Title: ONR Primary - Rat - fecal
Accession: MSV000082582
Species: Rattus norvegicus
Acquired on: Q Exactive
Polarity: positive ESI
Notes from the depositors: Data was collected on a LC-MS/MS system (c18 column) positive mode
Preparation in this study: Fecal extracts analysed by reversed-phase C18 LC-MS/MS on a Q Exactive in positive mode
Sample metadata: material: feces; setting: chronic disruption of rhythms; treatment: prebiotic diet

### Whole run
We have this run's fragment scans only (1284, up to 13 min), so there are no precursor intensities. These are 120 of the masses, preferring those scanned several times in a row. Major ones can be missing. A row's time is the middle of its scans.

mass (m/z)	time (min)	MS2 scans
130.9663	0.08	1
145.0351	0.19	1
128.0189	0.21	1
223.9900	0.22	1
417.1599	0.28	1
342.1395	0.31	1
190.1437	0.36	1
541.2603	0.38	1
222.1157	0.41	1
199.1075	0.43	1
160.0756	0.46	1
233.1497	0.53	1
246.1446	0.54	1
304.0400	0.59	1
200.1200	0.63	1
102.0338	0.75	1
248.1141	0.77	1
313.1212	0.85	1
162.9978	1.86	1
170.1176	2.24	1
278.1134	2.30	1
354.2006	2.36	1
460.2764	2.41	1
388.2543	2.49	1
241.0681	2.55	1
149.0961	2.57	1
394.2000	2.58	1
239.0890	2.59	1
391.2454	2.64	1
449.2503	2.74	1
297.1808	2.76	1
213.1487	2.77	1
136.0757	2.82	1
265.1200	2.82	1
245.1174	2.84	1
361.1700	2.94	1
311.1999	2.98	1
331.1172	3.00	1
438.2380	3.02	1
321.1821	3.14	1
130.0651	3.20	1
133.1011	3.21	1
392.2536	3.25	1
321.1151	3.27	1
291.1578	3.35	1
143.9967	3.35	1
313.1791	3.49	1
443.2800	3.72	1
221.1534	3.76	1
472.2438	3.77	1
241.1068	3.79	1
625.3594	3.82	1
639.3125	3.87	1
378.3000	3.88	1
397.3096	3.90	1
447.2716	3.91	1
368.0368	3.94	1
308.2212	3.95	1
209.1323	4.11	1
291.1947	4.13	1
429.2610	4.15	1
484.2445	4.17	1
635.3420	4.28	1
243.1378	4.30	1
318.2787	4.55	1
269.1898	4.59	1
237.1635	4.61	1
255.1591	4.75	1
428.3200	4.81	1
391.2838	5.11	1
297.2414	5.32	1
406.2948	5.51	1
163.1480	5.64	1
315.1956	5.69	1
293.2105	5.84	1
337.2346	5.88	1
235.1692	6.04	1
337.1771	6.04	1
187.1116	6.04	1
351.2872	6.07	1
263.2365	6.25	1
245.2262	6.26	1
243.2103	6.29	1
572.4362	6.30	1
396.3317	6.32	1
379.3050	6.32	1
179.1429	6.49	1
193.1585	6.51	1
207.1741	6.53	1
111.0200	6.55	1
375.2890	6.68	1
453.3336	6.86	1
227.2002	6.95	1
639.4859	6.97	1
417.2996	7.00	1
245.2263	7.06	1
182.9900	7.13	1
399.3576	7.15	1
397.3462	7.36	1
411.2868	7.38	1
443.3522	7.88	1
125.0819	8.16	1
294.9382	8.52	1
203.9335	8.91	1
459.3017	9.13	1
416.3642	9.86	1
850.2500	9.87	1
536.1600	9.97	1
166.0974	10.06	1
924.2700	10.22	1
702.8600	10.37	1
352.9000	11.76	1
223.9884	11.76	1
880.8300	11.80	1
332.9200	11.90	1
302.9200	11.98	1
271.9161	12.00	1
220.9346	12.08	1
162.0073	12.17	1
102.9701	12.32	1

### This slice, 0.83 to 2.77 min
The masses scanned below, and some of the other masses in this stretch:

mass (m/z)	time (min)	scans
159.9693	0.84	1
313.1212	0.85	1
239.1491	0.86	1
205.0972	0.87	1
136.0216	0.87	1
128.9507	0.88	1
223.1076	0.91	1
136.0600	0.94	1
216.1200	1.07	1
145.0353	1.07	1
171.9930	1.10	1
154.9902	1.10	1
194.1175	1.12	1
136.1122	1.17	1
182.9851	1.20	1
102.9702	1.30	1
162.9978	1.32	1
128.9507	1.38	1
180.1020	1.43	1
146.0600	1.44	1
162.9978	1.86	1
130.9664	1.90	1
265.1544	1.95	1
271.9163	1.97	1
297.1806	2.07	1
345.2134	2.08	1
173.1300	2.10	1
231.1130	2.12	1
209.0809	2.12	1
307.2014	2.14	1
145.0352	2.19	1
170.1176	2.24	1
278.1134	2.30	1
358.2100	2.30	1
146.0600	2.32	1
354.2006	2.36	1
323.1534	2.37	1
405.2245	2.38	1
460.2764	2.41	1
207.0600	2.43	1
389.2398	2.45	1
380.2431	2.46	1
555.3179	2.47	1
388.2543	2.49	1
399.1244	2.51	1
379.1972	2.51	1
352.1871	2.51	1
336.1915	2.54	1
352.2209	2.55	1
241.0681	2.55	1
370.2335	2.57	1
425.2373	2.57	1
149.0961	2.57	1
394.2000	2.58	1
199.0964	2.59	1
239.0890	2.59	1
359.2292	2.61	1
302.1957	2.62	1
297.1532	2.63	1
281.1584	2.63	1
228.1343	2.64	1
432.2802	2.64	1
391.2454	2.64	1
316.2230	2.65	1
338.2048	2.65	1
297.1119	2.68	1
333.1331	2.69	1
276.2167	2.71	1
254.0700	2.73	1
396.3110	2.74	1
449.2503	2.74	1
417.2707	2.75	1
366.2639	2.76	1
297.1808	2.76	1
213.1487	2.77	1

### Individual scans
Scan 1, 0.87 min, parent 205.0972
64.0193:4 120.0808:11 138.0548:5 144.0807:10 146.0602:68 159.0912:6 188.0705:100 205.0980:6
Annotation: [M+H]+ of C11H12N2O2, probably Tryptophan, NC(Cc1c[nH]c2ccccc12)C(=O)O. Class: Indoles and derivatives.
Peak assignments: 205.0980 C11H13N2O2+ (precursor) | 188.0705 C11H10NO2+ | 159.0912 C10H11N2+ tryptophan immonium | 146.0602 C9H8NO+ | 144.0807 C10H10N+ | 138.0548 C7H8NO2+ | 120.0808 C8H10N+
Possible structures for C11H12N2O2 [M+H]+ (probability): 0.82 Tryptophan, NC(Cc1c[nH]c2ccccc12)C(=O)O | 0.18 something else

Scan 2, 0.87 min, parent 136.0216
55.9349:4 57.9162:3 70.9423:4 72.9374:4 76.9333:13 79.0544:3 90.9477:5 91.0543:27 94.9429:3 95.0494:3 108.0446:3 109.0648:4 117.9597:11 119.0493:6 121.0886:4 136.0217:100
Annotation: Reads as inorganic or metal-containing ion.

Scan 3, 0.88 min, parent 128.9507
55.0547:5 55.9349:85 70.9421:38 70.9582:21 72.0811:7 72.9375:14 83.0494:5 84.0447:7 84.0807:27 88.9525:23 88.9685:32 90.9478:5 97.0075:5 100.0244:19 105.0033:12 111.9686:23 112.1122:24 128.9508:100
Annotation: Reads as inorganic or metal-containing ion.

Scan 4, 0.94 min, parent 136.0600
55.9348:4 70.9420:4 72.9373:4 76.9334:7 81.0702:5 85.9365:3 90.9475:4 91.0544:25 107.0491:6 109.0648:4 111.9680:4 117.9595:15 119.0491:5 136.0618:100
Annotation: No formula scored well. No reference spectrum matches.

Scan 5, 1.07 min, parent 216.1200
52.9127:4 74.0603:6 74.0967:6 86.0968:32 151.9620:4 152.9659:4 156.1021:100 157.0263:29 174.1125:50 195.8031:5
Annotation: C10H18NO4+; most likely C10H17NO4 as [M+H]+. No structure assigned.
Peak assignments: 174.1125 C8H16NO3+ | 156.1021 C8H14NO2+ | 86.0968 C5H12N+ | 74.0967 C4H12N+ | 74.0603 C3H8NO+

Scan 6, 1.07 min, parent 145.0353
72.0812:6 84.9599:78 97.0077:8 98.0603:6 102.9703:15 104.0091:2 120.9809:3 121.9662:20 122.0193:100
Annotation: No formula scored well. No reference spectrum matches.

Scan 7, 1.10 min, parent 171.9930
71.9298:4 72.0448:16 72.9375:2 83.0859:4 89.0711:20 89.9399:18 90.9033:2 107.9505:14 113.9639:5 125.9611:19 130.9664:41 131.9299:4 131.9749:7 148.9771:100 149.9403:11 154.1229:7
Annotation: Reads as inorganic or metal-containing ion.

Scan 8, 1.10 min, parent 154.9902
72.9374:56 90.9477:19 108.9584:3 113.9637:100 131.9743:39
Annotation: Reads as inorganic or metal-containing ion.

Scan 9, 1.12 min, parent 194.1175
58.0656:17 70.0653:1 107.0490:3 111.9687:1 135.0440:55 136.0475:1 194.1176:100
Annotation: [M]+ of C11H16NO2; a weak lead is (4-carboxyphenyl)methyl-trimethylazanium, C[N+](C)(C)Cc1ccc(C(=O)O)cc1 or something close to it.
Peak assignments: 194.1176 C11H16NO2+ (precursor) | 135.0440 C8H7O2+ | 107.0490 C7H7O+ | 58.0656 C3H8N+
Possible structures for C11H16NO2 [M]+ (probability): 0.48 (4-carboxyphenyl)methyl-trimethylazanium, C[N+](C)(C)Cc1ccc(C(=O)O)cc1 | 0.06 (3-carboxyphenyl)methyl-trimethylazanium, C[N+](C)(C)Cc1cccc(C(=O)O)c1 | 0.46 something else

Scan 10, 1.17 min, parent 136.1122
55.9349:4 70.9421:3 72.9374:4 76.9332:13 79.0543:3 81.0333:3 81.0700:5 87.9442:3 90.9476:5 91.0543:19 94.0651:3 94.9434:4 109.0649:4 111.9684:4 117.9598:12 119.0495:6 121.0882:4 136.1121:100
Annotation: The ion is C9H14N+.

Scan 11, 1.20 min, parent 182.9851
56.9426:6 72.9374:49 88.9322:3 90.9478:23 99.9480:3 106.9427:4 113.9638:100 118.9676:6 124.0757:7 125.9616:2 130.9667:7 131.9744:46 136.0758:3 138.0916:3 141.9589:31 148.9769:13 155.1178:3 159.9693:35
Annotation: Reads as inorganic or metal-containing ion.

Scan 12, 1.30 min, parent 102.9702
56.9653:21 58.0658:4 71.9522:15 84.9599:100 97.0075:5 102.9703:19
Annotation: Reads as inorganic or metal-containing ion.

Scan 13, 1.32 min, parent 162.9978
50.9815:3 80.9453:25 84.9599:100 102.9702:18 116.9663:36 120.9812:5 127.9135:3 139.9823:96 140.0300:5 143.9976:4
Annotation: Reads as inorganic or metal-containing ion. This scan alone may not settle the call.

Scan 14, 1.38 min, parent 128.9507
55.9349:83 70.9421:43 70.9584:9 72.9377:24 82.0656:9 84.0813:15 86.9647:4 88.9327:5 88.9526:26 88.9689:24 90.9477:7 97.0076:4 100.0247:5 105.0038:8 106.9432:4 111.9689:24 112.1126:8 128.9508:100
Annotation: Reads as inorganic or metal-containing ion.

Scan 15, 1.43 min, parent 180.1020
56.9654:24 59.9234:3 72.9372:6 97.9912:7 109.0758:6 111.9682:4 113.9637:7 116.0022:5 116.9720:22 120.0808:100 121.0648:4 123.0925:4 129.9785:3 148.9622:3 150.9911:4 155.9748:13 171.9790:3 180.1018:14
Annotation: Tentatively Methyl l-phenylalaninate, COC(=O)C(N)Cc1ccccc1 (C10H13NO2, [M+H]+).
Peak assignments: 180.1018 C10H14NO2+ (precursor) | 121.0648 C8H9O+ | 120.0808 C8H10N+
Possible structures for C10H13NO2 [M+H]+ (probability): 0.61 Methyl l-phenylalaninate, COC(=O)C(N)Cc1ccccc1 | 0.39 something else

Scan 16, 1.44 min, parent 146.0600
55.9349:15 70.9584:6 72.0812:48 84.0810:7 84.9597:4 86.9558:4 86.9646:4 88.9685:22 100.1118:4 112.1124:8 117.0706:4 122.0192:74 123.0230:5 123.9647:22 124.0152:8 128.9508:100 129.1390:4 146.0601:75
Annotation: The ion is C9H8NO+. This scan alone may not settle the call. Some main peaks are unassigned, so the spectrum may be mixed.

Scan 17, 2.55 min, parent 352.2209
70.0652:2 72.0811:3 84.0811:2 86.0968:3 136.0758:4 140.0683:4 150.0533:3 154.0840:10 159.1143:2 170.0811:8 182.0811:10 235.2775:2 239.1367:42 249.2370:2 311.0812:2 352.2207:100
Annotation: C16H31N3NaO4+; most likely C16H31N3O4 as [M+Na]+. No structure assigned.
Peak assignments: 352.2207 C16H31N3NaO4+ (precursor) | 239.1367 C10H20N2NaO3+ | 182.0811 C9H12NO3+ | 170.0811 C8H12NO3+ | 154.0840 C6H13NNaO2+ | 150.0533 C6H9NNaO2+ | 140.0683 C5H11NNaO2+ | 136.0758 C8H10NO+ | 86.0968 C5H12N+ | 84.0811 C5H10N+ | 72.0811 C4H10N+ | 70.0652 C4H8N+
Possible structures for C16H31N3O4 [M+Na]+ (probability): 0.05 Val-Val-Leu, CC(C)CC(NC(=O)C(NC(=O)C(N)C(C)C)C(C)C)C(=O)O | 0.05 Val-Val-Ile, CCC(C)C(NC(=O)C(NC(=O)C(N)C(C)C)C(C)C)C(=O)O | 0.90 something else

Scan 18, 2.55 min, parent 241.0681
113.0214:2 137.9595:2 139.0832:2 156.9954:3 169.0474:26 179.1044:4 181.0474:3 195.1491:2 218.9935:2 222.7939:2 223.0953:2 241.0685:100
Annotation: C9H14NaO6+; most likely C9H14O6 as [M+Na]+. No structure assigned.
Peak assignments: 241.0685 C9H14NaO6+ (precursor) | 181.0474 C7H10NaO4+ | 169.0474 C6H10NaO4+ | 113.0214 C3H6NaO3+

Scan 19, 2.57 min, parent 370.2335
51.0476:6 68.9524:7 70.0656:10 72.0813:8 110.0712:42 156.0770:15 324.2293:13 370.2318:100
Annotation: Ion formula probably C18H32N3O5+.
Peak assignments: 370.2318 C18H32N3O5+ (precursor) | 324.2293 C17H30N3O3+ | 156.0770 C6H10N3O2+ | 110.0712 C5H8N3+ | 72.0813 C4H10N+ | 70.0656 C4H8N+

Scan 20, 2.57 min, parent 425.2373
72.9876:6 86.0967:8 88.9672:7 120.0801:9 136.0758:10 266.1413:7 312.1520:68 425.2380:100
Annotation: C18H34N4NaO6+; most likely C18H34N4O6 as [M+Na]+. No structure assigned. Class: Polypeptides. This ion alone may not settle the call.
Peak assignments: 425.2380 C18H34N4NaO6+ (precursor) | 312.1520 C12H23N3NaO5+ | 136.0758 C8H10NO+ | 120.0801 C8H10N+ | 86.0967 C5H12N+

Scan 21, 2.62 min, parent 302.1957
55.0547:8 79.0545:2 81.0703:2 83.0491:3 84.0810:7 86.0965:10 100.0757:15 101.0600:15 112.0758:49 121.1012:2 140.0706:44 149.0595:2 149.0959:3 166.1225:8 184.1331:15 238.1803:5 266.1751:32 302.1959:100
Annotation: C15H28NO5+; most likely C15H27NO5 as [M+H]+. No structure assigned.
Peak assignments: 302.1959 C15H28NO5+ (precursor) | 266.1751 C15H24NO3+ | 238.1803 C14H24NO2+ | 184.1331 C10H18NO2+ | 166.1225 C10H16NO+ | 149.0959 C10H13O+ | 149.0595 C9H9O2+ | 140.0706 C7H10NO2+ | 121.1012 C9H13+ | 112.0758 C6H10NO+ | 101.0600 C5H9O2+ | 100.0757 C5H10NO+ | 86.0965 C5H12N+ | 84.0810 C5H10N+ | 83.0491 C5H7O+ | 81.0703 C6H9+ | 79.0545 C6H7+ | 55.0547 C4H7+

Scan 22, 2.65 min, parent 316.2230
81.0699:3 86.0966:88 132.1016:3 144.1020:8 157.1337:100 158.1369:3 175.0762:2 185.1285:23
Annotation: C15H30N3O4+; most likely C15H29N3O4 as [M+H]+. No structure assigned.
Peak assignments: 185.1285 C9H17N2O2+ | 157.1337 C8H17N2O+ | 144.1020 C7H14NO2+ | 86.0966 C5H12N+
Possible structures for C15H29N3O4 [M+H]+ (probability): 0.08 Ala-Ile-Ile, CCC(C)C(NC(=O)C(NC(=O)C(C)N)C(C)CC)C(=O)O | 0.06 Ala-Ile-Leu, CCC(C)C(NC(=O)C(C)N)C(=O)NC(CC(C)C)C(=O)O | 0.05 Ala-Leu-Ile, CCC(C)C(NC(=O)C(CC(C)C)NC(=O)C(C)N)C(=O)O | 0.03 Ala-Leu-Leu, CC(C)CC(NC(=O)C(CC(C)C)NC(=O)C(C)N)C(=O)O | 0.78 something else

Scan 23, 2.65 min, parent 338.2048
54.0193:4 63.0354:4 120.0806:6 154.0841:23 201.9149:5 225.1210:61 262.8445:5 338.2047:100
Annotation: Elutes with scan 22, and together they fit one molecule, C15H29N3O4, as [M+H]+ there and [M+Na]+ here. That would make the ion C15H29N3NaO4+.
Peak assignments: 338.2047 C15H29N3NaO4+ (precursor) | 225.1210 C9H18N2NaO3+ | 154.0841 C6H13NNaO2+ | 120.0806 C8H10N+

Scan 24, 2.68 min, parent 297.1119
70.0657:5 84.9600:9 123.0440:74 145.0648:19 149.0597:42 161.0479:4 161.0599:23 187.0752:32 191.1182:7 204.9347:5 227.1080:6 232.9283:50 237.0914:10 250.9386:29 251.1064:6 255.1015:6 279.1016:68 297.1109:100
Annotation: The ion is C18H17O4+.
Peak assignments: 297.1109 C18H17O4+ (precursor) | 279.1016 C18H15O3+ | 255.1015 C16H15O3+ | 251.1064 C17H15O2+ | 237.0914 C16H13O2+ | 187.0752 C12H11O2+ | 161.0599 C10H9O2+ | 149.0597 C9H9O2+ | 145.0648 C10H9O+ | 123.0440 C7H7O2+

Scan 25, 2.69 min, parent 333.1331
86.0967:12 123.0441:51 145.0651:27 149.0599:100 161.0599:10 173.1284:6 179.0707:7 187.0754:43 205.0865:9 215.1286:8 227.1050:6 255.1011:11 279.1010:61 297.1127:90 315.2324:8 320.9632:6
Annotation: Level 4: C18H20O6 | [M+H]+.
Peak assignments: 297.1127 C18H17O4+ | 279.1010 C18H15O3+ | 255.1011 C16H15O3+ | 205.0865 C12H13O3+ | 187.0754 C12H11O2+ | 179.0707 C10H11O3+ | 161.0599 C10H9O2+ | 149.0599 C9H9O2+ | 145.0651 C10H9O+ | 123.0441 C7H7O2+

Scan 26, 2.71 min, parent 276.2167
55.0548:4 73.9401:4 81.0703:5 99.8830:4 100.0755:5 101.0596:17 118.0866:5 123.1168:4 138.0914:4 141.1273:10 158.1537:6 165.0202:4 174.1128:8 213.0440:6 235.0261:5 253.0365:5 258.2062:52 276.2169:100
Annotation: C14H30NO4+; most likely C14H29NO4 as [M+H]+. No structure assigned.
Peak assignments: 276.2169 C14H30NO4+ (precursor) | 258.2062 C14H28NO3+ | 174.1128 C8H16NO3+ | 158.1537 C9H20NO+ | 141.1273 C9H17O+ | 138.0914 C8H12NO+ | 123.1168 C9H15+ | 118.0866 C5H12NO2+ | 101.0596 C5H9O2+ | 100.0755 C5H10NO+ | 81.0703 C6H9+ | 55.0548 C4H7+

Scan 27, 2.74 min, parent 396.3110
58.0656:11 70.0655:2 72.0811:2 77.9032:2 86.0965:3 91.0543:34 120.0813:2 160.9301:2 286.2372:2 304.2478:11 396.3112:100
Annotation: Ion formula probably C23H42NO4+.
Peak assignments: 396.3112 C23H42NO4+ (precursor) | 304.2478 C16H34NO4+ | 286.2372 C16H32NO3+ | 120.0813 C8H10N+ | 91.0543 C7H7+ | 86.0965 C5H12N+ | 72.0811 C4H10N+ | 70.0655 C4H8N+ | 58.0656 C3H8N+

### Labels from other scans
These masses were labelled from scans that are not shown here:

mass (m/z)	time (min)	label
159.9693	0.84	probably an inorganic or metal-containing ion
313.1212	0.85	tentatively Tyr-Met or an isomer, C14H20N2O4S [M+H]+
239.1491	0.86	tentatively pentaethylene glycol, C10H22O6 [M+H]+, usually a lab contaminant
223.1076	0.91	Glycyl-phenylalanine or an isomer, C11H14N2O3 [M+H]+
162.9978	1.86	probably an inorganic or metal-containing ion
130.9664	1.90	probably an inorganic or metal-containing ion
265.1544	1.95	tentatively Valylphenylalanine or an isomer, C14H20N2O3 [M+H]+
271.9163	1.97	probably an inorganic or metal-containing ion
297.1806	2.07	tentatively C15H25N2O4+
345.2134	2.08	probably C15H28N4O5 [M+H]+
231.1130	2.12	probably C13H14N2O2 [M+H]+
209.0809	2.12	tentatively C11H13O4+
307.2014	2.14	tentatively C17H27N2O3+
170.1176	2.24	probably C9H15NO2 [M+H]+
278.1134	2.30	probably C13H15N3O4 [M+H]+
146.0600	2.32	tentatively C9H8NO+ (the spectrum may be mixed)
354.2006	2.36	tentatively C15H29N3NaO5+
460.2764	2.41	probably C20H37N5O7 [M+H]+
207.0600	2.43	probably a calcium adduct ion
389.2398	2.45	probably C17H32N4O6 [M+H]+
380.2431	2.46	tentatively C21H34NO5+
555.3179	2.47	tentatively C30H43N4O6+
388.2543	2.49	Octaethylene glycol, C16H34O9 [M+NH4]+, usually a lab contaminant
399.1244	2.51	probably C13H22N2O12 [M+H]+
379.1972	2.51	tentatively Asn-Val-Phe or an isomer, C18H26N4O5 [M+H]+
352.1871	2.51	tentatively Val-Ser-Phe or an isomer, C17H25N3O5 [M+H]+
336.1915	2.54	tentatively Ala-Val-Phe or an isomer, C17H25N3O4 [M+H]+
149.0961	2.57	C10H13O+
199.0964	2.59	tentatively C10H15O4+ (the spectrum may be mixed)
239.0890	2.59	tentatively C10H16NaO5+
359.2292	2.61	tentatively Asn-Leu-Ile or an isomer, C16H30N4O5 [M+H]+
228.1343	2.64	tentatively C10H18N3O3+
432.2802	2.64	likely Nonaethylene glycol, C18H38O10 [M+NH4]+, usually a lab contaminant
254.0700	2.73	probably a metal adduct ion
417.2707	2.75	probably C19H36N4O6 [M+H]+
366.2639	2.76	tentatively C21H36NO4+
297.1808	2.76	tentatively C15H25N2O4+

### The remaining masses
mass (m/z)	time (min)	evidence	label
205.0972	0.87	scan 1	likely Tryptophan, C11H12N2O2 [M+H]+
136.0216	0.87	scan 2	probably an inorganic or metal-containing ion
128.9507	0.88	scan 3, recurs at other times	probably an inorganic or metal-containing ion (perhaps background, or a peak's tail)
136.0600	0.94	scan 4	unlabelled
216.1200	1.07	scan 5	probably C10H17NO4 [M+H]+
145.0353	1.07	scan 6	unlabelled
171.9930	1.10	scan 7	probably an inorganic or metal-containing ion
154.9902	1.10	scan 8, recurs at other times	probably an inorganic or metal-containing ion (perhaps background, or a peak's tail)
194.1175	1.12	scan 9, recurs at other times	tentatively (4-carboxyphenyl)methyl-trimethylazanium or an isomer, C11H16NO2 [M]+, usually a lab contaminant (perhaps background, or a peak's tail)
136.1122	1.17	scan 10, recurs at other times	probably C9H14N+ (perhaps background, or a peak's tail)
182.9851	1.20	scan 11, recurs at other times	probably an inorganic or metal-containing ion (perhaps background, or a peak's tail)
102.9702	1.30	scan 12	probably an inorganic or metal-containing ion
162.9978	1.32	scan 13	probably an inorganic or metal-containing ion
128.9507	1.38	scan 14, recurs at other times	probably an inorganic or metal-containing ion (perhaps background, or a peak's tail)
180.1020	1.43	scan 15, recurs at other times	tentatively Methyl l-phenylalaninate, C10H13NO2 [M+H]+ (perhaps background, or a peak's tail)
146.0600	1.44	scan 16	probably C9H8NO+ (the spectrum may be mixed)
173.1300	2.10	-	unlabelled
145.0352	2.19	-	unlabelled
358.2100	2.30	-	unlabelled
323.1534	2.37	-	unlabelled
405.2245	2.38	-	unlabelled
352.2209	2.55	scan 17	probably C16H31N3O4 [M+Na]+
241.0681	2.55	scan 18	probably C9H14O6 [M+Na]+
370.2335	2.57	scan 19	tentatively C18H32N3O5+
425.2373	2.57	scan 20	probably C18H34N4O6 [M+Na]+
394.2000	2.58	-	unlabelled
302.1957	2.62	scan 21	probably C15H27NO5 [M+H]+
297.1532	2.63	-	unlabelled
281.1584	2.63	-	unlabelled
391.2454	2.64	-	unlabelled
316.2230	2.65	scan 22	probably C15H29N3O4 [M+H]+
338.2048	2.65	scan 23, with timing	probably [M+Na]+ of the molecule that gives 316.2230 (C15H29N3O4)
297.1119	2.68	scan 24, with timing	probably [M+H-2H2O]+ of the molecule that gives 333.1331 (C18H20O6)
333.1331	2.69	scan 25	probably C18H20O6 [M+H]+
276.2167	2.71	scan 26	probably C14H29NO4 [M+H]+
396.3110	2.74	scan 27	tentatively C23H42NO4+
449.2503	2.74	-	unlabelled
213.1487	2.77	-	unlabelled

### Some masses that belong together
- At 2.65 min, 2 masses probably come from one molecule, C15H29N3O4: 316.2230 [M+H]+ and 338.2048 [M+Na]+.
- At 2.69 min, 2 masses probably come from one molecule, C18H20O6: 333.1331 [M+H]+ and 297.1119 [M+H-2H2O]+.